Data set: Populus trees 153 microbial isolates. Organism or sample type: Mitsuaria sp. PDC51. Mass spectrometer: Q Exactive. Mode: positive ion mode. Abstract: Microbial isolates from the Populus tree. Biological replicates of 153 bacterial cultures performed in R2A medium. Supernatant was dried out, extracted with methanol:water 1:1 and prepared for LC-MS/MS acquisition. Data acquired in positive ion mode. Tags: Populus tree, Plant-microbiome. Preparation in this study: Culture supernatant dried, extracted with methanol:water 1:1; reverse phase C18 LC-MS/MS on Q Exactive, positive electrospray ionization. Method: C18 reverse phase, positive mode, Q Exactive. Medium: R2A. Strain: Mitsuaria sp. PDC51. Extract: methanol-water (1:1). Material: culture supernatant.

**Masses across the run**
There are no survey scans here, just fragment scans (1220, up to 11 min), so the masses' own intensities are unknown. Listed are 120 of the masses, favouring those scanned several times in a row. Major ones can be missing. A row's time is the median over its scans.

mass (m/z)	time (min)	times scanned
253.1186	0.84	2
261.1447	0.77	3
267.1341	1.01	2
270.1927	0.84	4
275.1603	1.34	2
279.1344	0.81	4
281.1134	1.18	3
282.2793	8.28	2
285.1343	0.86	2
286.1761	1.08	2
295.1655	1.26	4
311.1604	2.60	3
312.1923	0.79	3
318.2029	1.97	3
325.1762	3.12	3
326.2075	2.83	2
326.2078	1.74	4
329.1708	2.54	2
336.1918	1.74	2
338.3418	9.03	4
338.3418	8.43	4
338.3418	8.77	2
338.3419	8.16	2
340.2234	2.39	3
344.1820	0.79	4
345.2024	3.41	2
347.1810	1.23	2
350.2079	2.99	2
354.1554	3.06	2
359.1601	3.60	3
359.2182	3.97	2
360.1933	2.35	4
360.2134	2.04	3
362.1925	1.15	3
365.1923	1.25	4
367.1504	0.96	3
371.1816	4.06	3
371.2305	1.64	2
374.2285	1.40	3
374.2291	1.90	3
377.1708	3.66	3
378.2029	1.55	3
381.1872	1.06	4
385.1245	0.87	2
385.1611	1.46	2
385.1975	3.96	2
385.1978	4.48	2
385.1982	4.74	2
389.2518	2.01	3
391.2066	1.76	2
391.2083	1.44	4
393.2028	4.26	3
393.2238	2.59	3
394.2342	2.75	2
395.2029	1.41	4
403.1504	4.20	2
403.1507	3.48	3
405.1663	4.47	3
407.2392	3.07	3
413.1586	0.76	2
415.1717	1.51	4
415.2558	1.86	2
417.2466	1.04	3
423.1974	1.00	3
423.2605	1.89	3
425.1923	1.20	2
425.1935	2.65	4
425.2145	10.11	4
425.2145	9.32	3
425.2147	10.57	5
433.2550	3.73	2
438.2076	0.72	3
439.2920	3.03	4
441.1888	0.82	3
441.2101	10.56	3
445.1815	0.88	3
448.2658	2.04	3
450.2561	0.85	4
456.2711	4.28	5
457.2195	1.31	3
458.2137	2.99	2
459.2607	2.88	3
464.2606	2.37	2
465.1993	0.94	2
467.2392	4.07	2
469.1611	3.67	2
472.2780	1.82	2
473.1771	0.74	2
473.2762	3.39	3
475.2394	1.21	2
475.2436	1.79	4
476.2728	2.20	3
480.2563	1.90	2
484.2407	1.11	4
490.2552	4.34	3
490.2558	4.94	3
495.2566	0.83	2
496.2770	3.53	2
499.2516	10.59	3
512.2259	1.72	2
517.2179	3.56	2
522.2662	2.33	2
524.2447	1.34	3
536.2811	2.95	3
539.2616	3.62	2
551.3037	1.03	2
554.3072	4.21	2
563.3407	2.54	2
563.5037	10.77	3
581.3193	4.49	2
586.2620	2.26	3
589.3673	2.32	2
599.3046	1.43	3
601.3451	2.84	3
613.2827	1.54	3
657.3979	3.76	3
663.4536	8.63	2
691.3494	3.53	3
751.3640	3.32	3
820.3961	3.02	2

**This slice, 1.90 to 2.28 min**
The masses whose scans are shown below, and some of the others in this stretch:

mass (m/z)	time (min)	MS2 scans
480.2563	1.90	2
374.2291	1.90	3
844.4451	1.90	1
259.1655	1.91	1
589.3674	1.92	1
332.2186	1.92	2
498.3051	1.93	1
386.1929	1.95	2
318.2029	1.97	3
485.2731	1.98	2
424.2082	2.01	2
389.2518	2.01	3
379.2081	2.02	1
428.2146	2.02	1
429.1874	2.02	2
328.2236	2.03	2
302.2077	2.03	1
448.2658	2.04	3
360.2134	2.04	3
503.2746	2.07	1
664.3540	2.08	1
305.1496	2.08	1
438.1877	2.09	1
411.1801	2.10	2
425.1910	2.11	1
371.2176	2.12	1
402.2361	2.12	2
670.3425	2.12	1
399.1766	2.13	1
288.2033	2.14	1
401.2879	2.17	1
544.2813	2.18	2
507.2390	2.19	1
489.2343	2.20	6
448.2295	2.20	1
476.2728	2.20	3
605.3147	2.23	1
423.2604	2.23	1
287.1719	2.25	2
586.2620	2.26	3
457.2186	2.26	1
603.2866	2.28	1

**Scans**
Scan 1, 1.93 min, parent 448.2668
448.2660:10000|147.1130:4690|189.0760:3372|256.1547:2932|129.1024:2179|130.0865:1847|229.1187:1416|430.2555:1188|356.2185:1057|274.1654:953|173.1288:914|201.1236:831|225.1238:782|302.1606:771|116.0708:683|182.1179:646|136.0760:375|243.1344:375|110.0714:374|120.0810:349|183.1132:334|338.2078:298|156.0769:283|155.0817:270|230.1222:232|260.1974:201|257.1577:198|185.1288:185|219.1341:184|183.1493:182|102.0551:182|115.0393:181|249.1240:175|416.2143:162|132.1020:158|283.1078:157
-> Tentative composition C20H38N3O8+.
Peak formulas, by exact mass:
110.0714: C5H8N3+
116.0708: C5H10NO2+
130.0865: C6H12NO2+
147.1130: C6H15N2O2+
155.0817: C7H11N2O2+
156.0769: C6H10N3O2+
173.1288: C8H17N2O2+
182.1179: C10H16NO2+
183.1132: C9H15N2O2+
189.0760: C8H13O5+
201.1236: C9H17N2O3+
225.1238: C11H17N2O3+
229.1187: C10H17N2O4+
243.1344: C11H19N2O4+
256.1547: C13H22NO4+
260.1974: C12H26N3O3+
274.1654: C13H24NO5+
302.1606: C14H24NO6+
338.2078: C17H28N3O4+
356.2185: C17H30N3O5+
430.2555: C20H36N3O7+
448.2660: C20H38N3O8+ (precursor)

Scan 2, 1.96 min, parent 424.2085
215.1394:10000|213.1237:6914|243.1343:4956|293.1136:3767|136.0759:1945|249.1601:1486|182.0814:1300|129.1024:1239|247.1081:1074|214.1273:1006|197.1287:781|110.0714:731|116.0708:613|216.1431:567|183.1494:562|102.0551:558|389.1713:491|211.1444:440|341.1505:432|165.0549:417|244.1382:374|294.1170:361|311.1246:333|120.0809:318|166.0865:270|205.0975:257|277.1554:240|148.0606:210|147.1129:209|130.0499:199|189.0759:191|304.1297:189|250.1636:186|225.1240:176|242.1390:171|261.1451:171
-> [M+H]+ of C20H29N3O7; a weak lead is Ile-Tyr-Glu, CCC(C)C(N)C(=O)NC(Cc1ccc(O)cc1)C(=O)NC(CCC(=O)O)C(=O)O or something close to it.
Peak formulas, by exact mass:
102.0551: C4H8NO2+
110.0714: C5H8N3+
116.0708: C5H10NO2+
165.0549: C9H9O3+
182.0814: C9H12NO3+
183.1494: C10H19N2O+
197.1287: C10H17N2O2+
211.1444: C11H19N2O2+
213.1237: C10H17N2O3+
215.1394: C10H19N2O3+
243.1343: C11H19N2O4+
247.1081: C13H15N2O3+
249.1601: C14H21N2O2+
293.1136: C14H17N2O5+
341.1505: C19H21N2O4+
389.1713: C20H25N2O6+

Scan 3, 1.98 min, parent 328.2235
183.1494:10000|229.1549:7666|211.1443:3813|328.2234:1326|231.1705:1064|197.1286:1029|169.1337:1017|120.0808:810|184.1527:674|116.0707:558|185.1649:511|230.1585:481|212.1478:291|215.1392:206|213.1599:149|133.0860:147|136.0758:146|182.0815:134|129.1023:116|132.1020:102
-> Likely formula C16H29N3O4 ([M+H]+, ion C16H30N3O4+). Likely class: Carboxylic acids and derivatives.
Peak formulas, by exact mass:
116.0707: C5H10NO2+
169.1337: C9H17N2O+
183.1494: C10H19N2O+
185.1649: C10H21N2O+
197.1286: C10H17N2O2+
211.1443: C11H19N2O2+
229.1549: C11H21N2O3+
231.1705: C11H23N2O3+
328.2234: C16H30N3O4+ (precursor)
Chance of each structure for C16H29N3O4 [M+H]+:
Diprotin B, CC(C)CC(NC(=O)C1CCCN1C(=O)C(N)C(C)C)C(=O)O: 0.19
CCC(C)C(NC(=O)C1CCCN1C(=O)C(N)C(C)C)C(=O)O: 0.09
none of these: 0.72

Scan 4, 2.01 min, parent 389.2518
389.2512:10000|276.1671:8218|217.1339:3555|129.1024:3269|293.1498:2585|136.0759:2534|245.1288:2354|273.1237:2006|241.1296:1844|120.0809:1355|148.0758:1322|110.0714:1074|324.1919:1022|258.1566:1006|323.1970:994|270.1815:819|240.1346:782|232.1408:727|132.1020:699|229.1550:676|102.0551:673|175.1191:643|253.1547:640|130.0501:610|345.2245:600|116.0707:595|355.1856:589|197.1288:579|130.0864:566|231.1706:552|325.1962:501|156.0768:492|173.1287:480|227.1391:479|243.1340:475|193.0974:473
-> Tentative composition C16H33N6O5+.
Peak formulas, by exact mass:
102.0551: C4H8NO2+
110.0714: C5H8N3+
116.0707: C5H10NO2+
130.0501: C5H8NO3+
130.0864: C6H12NO2+
132.1020: C6H14NO2+
148.0758: C9H10NO+
156.0768: C6H10N3O2+
173.1287: C8H17N2O2+
175.1191: C6H15N4O2+
193.0974: C10H13N2O2+
197.1288: C10H17N2O2+
217.1339: C13H17N2O+
227.1391: C11H19N2O3+
229.1550: C11H21N2O3+
231.1706: C11H23N2O3+
232.1408: C8H18N5O3+
240.1346: C11H18N3O3+
241.1296: C10H17N4O3+
245.1288: C14H17N2O2+
253.1547: C13H21N2O3+
258.1566: C10H20N5O3+
270.1815: C13H24N3O3+
276.1671: C10H22N5O4+
345.2245: C14H29N6O4+
389.2512: C16H33N6O5+ (precursor)

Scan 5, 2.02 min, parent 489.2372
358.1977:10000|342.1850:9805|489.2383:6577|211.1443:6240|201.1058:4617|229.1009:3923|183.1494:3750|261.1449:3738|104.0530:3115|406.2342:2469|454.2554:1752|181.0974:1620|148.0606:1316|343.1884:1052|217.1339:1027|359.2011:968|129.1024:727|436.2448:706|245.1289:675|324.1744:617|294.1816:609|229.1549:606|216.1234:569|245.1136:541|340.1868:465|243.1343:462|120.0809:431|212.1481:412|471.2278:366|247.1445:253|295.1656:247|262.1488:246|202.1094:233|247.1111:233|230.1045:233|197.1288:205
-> Tentative composition C21H37N4O7S+.
Peak formulas, by exact mass:
104.0530: C4H10NS+
148.0606: C5H10NO4+
181.0974: C9H13N2O2+
183.1494: C10H19N2O+
201.1058: C9H17N2OS+
211.1443: C11H19N2O2+
216.1234: C10H18NO4+
217.1339: C13H17N2O+
229.1549: C11H21N2O3+
243.1343: C11H19N2O4+
245.1136: C10H17N2O5+
245.1289: C14H17N2O2+
261.1449: C11H21N2O5+
294.1816: C15H24N3O3+
324.1744: C16H26N3O2S+
340.1868: C16H26N3O5+
342.1850: C16H28N3O3S+
358.1977: C16H28N3O6+
406.2342: C21H32N3O5+
489.2383: C21H37N4O7S+ (precursor)

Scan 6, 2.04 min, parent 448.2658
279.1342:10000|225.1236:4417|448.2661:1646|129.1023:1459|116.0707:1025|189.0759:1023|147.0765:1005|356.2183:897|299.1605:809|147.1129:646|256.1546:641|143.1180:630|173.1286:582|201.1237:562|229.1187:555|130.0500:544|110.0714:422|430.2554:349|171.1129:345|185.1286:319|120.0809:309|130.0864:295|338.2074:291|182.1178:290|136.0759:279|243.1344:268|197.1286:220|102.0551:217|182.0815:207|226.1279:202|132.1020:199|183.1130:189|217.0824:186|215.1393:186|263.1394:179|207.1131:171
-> Likely formula C20H37N3O8 ([M+H]+, ion C20H38N3O8+).

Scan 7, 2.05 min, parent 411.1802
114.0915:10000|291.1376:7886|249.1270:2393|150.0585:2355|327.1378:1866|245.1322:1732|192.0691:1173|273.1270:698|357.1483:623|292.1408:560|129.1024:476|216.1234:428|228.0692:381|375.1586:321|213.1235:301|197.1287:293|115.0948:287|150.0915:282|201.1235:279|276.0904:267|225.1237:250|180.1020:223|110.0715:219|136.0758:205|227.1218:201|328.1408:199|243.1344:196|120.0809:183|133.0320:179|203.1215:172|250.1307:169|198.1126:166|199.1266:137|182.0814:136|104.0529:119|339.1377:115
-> Likely formula C16H30N2O8S ([M+H]+, ion C16H31N2O8S+).
Peak formulas, by exact mass:
114.0915: C6H12NO+
150.0585: C5H12NO2S+
192.0691: C7H14NO3S+
216.1234: C10H18NO4+
245.1322: C11H21N2O2S+
249.1270: C10H21N2O3S+
273.1270: C12H21N2O3S+
291.1376: C12H23N2O4S+
327.1378: C15H23N2O4S+
357.1483: C16H25N2O5S+

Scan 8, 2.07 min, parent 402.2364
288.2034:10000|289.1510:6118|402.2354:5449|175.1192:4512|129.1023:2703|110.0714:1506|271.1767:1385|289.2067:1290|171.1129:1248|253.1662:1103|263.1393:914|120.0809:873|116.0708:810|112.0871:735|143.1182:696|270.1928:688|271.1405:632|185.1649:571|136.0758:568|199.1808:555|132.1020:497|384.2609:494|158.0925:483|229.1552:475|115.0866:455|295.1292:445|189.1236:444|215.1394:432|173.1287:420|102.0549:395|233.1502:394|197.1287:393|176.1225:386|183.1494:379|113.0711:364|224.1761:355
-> Tentative composition C17H32N5O6+.
Peak formulas, by exact mass:
110.0714: C5H8N3+
112.0871: C5H10N3+
115.0866: C5H11N2O+
116.0708: C5H10NO2+
132.1020: C6H14NO2+
143.1182: C7H15N2O+
158.0925: C6H12N3O2+
171.1129: C8H15N2O2+
173.1287: C8H17N2O2+
175.1192: C6H15N4O2+
185.1649: C10H21N2O+
189.1236: C8H17N2O3+
199.1808: C11H23N2O+
215.1394: C10H19N2O3+
229.1552: C11H21N2O3+
253.1662: C12H21N4O2+
263.1393: C14H19N2O3+
270.1928: C12H24N5O2+
271.1405: C11H19N4O4+
271.1767: C12H23N4O3+
288.2034: C12H26N5O3+
289.1510: C11H21N4O5+
295.1292: C14H19N2O5+
402.2354: C17H32N5O6+ (precursor)

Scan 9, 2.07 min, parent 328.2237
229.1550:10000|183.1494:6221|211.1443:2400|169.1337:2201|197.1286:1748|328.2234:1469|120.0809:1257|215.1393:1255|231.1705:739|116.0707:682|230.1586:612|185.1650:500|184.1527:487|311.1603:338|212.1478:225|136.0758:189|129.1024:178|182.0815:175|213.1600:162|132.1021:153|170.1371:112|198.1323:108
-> Likely formula C16H29N3O4 ([M+H]+, ion C16H30N3O4+). Likely class: Carboxylic acids and derivatives.
Peak formulas, by exact mass:
116.0707: C5H10NO2+
169.1337: C9H17N2O+
183.1494: C10H19N2O+
185.1650: C10H21N2O+
197.1286: C10H17N2O2+
211.1443: C11H19N2O2+
215.1393: C10H19N2O3+
229.1550: C11H21N2O3+
231.1705: C11H23N2O3+
328.2234: C16H30N3O4+ (precursor)
Chance of each structure for C16H29N3O4 [M+H]+:
Diprotin B, CC(C)CC(NC(=O)C1CCCN1C(=O)C(N)C(C)C)C(=O)O: 0.19
CCC(C)C(NC(=O)C1CCCN1C(=O)C(N)C(C)C)C(=O)O: 0.09
none of these: 0.72

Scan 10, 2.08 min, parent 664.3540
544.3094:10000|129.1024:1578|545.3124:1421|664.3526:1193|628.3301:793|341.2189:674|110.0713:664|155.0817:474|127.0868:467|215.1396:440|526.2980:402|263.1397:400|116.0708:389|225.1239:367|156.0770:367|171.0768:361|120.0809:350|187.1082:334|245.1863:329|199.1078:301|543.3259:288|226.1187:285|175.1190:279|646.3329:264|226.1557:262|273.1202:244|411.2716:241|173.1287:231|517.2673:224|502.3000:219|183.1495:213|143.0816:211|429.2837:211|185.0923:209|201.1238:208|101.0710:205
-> Low-mass fragments fit 110.0713 C5H8N3+.

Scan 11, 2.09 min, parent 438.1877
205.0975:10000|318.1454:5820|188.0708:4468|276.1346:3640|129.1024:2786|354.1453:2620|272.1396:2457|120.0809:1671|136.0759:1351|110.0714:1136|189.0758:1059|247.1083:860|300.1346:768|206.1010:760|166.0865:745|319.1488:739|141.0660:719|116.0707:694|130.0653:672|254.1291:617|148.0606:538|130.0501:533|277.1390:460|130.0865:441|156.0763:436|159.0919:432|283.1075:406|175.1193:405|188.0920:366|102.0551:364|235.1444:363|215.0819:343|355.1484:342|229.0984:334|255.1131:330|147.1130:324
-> Likely formula C20H27N3O8 ([M+H]+, ion C20H28N3O8+). A better scan would help confirm this.
Peak formulas, by exact mass:
110.0714: C5H8N3+
116.0707: C5H10NO2+
130.0501: C5H8NO3+
130.0653: C9H8N+
130.0865: C6H12NO2+
141.0660: C6H9N2O2+
148.0606: C5H10NO4+
156.0763: C6H10N3O2+
159.0919: C10H11N2+
166.0865: C9H12NO2+
188.0708: C11H10NO2+
205.0975: C11H13N2O2+
247.1083: C13H15N2O3+
254.1291: C15H16N3O+
272.1396: C15H18N3O2+
276.1346: C14H18N3O3+
300.1346: C16H18N3O3+
318.1454: C16H20N3O4+
354.1453: C19H20N3O4+

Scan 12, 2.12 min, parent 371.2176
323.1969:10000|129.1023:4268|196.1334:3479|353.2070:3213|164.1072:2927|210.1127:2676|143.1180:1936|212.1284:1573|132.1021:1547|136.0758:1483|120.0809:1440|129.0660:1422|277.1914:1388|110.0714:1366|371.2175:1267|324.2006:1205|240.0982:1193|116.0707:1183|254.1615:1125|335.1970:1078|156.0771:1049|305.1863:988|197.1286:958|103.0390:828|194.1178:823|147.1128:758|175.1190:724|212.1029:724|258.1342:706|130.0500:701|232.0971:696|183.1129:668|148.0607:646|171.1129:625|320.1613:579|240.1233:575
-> Ion formula C18H31N2O6+; adduct and structure open.
Peak formulas, by exact mass:
103.0390: C4H7O3+
116.0707: C5H10NO2+
129.0660: C5H9N2O2+
130.0500: C5H8NO3+
132.1021: C6H14NO2+
143.1180: C7H15N2O+
147.1128: C6H15N2O2+
148.0607: C5H10NO4+
164.1072: C10H14NO+
171.1129: C8H15N2O2+
183.1129: C9H15N2O2+
194.1178: C11H16NO2+
196.1334: C11H18NO2+
197.1286: C10H17N2O2+
210.1127: C11H16NO3+
212.1284: C11H18NO3+
240.1233: C12H18NO4+
258.1342: C12H20NO5+
277.1914: C16H25N2O2+
305.1863: C17H25N2O3+
323.1969: C17H27N2O4+
335.1970: C18H27N2O4+
353.2070: C18H29N2O5+
371.2175: C18H31N2O6+ (precursor)

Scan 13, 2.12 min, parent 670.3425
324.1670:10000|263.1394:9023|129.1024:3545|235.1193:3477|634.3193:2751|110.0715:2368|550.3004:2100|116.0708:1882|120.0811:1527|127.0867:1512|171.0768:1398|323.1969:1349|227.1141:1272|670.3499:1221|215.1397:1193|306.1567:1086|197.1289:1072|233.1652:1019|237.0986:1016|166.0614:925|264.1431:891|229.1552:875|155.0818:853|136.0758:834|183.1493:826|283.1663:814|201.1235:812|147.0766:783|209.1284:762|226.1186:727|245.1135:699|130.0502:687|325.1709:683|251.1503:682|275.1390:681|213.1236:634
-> Low-mass fragments fit 171.0768 C7H11N2O3+, 155.0818 C7H11N2O2+, 147.0766 C5H11N2O3+, 130.0502 C5H8NO3+, 127.0867 C6H11N2O+, 116.0708 C5H10NO2+, 110.0715 C5H8N3+.

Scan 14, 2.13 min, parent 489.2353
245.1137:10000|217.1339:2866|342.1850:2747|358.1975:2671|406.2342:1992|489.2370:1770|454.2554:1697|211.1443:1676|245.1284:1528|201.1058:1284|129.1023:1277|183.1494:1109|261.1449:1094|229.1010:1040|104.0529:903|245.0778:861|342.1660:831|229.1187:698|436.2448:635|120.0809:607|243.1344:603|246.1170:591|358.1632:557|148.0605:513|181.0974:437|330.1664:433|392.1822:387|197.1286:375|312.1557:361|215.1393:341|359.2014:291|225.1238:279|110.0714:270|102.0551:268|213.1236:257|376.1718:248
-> Tentative composition C21H37N4O7S+.
Peak formulas, by exact mass:
104.0529: C4H10NS+
148.0605: C5H10NO4+
181.0974: C9H13N2O2+
183.1494: C10H19N2O+
201.1058: C9H17N2OS+
211.1443: C11H19N2O2+
217.1339: C13H17N2O+
229.1187: C10H17N2O4+
243.1344: C11H19N2O4+
245.0778: C9H13N2O6+
245.1137: C10H17N2O5+
245.1284: C14H17N2O2+
261.1449: C11H21N2O5+
330.1664: C14H24N3O6+
342.1660: C15H24N3O6+
342.1850: C16H28N3O3S+
358.1632: C12H28N3O7S+
358.1975: C16H28N3O6+
406.2342: C21H32N3O5+
489.2370: C21H37N4O7S+ (precursor)

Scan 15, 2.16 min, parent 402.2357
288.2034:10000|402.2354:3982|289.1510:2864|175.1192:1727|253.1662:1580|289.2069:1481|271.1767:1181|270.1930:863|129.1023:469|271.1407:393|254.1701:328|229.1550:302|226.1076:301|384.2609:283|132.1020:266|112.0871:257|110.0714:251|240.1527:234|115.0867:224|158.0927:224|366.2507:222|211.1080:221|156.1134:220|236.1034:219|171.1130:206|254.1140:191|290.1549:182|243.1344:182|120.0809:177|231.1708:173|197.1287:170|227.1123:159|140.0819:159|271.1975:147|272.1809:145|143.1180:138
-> Tentative composition C17H32N5O6+.
Peak formulas, by exact mass:
175.1192: C6H15N4O2+
253.1662: C12H21N4O2+
270.1930: C12H24N5O2+
271.1767: C12H23N4O3+
288.2034: C12H26N5O3+
289.1510: C11H21N4O5+
402.2354: C17H32N5O6+ (precursor)

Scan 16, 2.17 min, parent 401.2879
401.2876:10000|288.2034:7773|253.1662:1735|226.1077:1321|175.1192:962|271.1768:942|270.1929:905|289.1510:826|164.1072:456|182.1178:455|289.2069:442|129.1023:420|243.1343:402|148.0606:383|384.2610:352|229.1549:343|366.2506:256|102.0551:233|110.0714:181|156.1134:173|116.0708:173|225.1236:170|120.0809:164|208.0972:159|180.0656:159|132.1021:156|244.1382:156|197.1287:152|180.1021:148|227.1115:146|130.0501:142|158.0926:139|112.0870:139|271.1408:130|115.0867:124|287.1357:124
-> Likely formula C18H36N6O4 ([M+H]+, ion C18H37N6O4+).
Peak formulas, by exact mass:
148.0606: C5H10NO4+
164.1072: C10H14NO+
175.1192: C6H15N4O2+
182.1178: C10H16NO2+
226.1077: C11H16NO4+
229.1549: C11H21N2O3+
243.1343: C11H19N2O4+
253.1662: C12H21N4O2+
270.1929: C12H24N5O2+
271.1768: C12H23N4O3+
288.2034: C12H26N5O3+
384.2610: C18H34N5O4+
401.2876: C18H37N6O4+ (precursor)

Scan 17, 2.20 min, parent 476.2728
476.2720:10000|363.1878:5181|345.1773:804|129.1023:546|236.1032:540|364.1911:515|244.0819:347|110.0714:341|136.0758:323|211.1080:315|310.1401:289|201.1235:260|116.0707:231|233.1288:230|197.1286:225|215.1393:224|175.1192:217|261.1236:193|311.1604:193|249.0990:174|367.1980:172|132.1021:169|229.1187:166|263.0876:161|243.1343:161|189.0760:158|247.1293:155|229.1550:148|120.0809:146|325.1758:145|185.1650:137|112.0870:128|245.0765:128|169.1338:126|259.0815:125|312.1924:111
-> Low-mass fragments fit 110.0714 C5H8N3+.

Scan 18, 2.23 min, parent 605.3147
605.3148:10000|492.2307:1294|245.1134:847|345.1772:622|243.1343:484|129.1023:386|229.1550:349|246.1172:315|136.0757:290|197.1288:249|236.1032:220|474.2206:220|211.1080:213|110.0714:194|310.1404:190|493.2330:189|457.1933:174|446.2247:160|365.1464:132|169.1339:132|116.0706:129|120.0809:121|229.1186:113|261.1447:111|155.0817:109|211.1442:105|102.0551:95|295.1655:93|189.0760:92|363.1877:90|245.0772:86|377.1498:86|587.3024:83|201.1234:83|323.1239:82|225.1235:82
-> Best formula C25H44N6O11 as [M+H]+; not identified further.
Peak formulas, by exact mass:
102.0551: C4H8NO2+
110.0714: C5H8N3+
116.0706: C5H10NO2+
155.0817: C7H11N2O2+
169.1339: C9H17N2O+
189.0760: C8H13O5+
197.1288: C10H17N2O2+
201.1234: C9H17N2O3+
211.1080: C10H15N2O3+
211.1442: C11H19N2O2+
225.1235: C11H17N2O3+
229.1186: C10H17N2O4+
229.1550: C11H21N2O3+
236.1032: C11H14N3O3+
243.1343: C11H19N2O4+
245.0772: C9H13N2O6+
245.1134: C10H17N2O5+
261.1447: C11H21N2O5+
295.1655: C15H23N2O4+
310.1404: C14H20N3O5+
323.1239: C15H19N2O6+
363.1877: C14H27N4O7+
365.1464: C18H23NO7+•
446.2247: C18H32N5O8+
457.1933: C19H29N4O9+
474.2206: C19H32N5O9+
492.2307: C19H34N5O10+
587.3024: C25H43N6O10+
605.3148: C25H45N6O11+ (precursor)

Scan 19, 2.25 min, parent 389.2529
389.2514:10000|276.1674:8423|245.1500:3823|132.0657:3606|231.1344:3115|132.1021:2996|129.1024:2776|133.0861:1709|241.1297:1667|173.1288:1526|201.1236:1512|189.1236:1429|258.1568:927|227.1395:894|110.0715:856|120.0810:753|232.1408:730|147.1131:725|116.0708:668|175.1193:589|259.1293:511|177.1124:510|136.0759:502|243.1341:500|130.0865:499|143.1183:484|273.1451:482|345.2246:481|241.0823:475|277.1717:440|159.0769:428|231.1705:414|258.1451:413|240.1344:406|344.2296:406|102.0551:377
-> Tentative composition C16H33N6O5+.
Peak formulas, by exact mass:
102.0551: C4H8NO2+
110.0715: C5H8N3+
116.0708: C5H10NO2+
130.0865: C6H12NO2+
132.0657: C5H10NO3+
132.1021: C6H14NO2+
133.0861: C6H13O3+
143.1183: C7H15N2O+
147.1131: C6H15N2O2+
159.0769: C6H11N2O3+
173.1288: C8H17N2O2+
175.1193: C6H15N4O2+
177.1124: C8H17O4+
189.1236: C8H17N2O3+
201.1236: C9H17N2O3+
227.1395: C11H19N2O3+
231.1344: C10H19N2O4+
231.1705: C11H23N2O3+
232.1408: C8H18N5O3+
240.1344: C11H18N3O3+
241.1297: C10H17N4O3+
245.1500: C11H21N2O4+
258.1451: C11H20N3O4+
258.1568: C10H20N5O3+
259.1293: C11H19N2O5+
276.1674: C10H22N5O4+
344.2296: C15H30N5O4+
345.2246: C14H29N6O4+
389.2514: C16H33N6O5+ (precursor)

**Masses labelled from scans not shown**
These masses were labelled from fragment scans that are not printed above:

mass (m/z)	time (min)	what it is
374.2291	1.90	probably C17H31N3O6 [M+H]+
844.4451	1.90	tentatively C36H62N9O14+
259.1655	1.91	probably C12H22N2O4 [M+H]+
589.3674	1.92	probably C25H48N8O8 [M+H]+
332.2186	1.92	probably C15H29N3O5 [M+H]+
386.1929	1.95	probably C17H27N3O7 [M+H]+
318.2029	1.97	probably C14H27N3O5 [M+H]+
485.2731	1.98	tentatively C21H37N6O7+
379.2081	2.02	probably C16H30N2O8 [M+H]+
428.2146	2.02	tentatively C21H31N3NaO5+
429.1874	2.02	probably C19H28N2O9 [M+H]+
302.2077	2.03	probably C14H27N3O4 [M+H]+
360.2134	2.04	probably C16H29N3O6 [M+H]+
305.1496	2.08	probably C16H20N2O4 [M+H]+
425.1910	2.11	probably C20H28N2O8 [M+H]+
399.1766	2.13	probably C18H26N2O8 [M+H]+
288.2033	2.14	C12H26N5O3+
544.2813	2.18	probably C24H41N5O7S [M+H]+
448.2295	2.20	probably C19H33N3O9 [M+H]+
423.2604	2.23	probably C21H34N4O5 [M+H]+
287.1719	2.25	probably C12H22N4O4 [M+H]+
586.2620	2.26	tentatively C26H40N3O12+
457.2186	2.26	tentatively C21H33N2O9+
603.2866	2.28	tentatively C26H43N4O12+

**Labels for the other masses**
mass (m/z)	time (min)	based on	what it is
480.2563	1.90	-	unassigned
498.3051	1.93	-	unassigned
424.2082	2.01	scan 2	tentatively Ile-Tyr-Glu or an isomer, C20H29N3O7 [M+H]+
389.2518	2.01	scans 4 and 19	tentatively C16H33N6O5+
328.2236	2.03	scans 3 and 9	probably C16H29N3O4 [M+H]+
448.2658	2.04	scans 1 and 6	probably C20H37N3O8 [M+H]+
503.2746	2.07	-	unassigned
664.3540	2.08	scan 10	unassigned
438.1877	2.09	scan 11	probably C20H27N3O8 [M+H]+
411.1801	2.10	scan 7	probably C16H30N2O8S [M+H]+
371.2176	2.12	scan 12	C18H31N2O6+
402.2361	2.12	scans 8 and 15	tentatively C17H32N5O6+
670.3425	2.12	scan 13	unassigned
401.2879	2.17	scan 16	probably C18H36N6O4 [M+H]+
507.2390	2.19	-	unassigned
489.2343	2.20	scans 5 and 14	tentatively C21H37N4O7S+
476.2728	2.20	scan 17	unassigned
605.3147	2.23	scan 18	probably C25H44N6O11 [M+H]+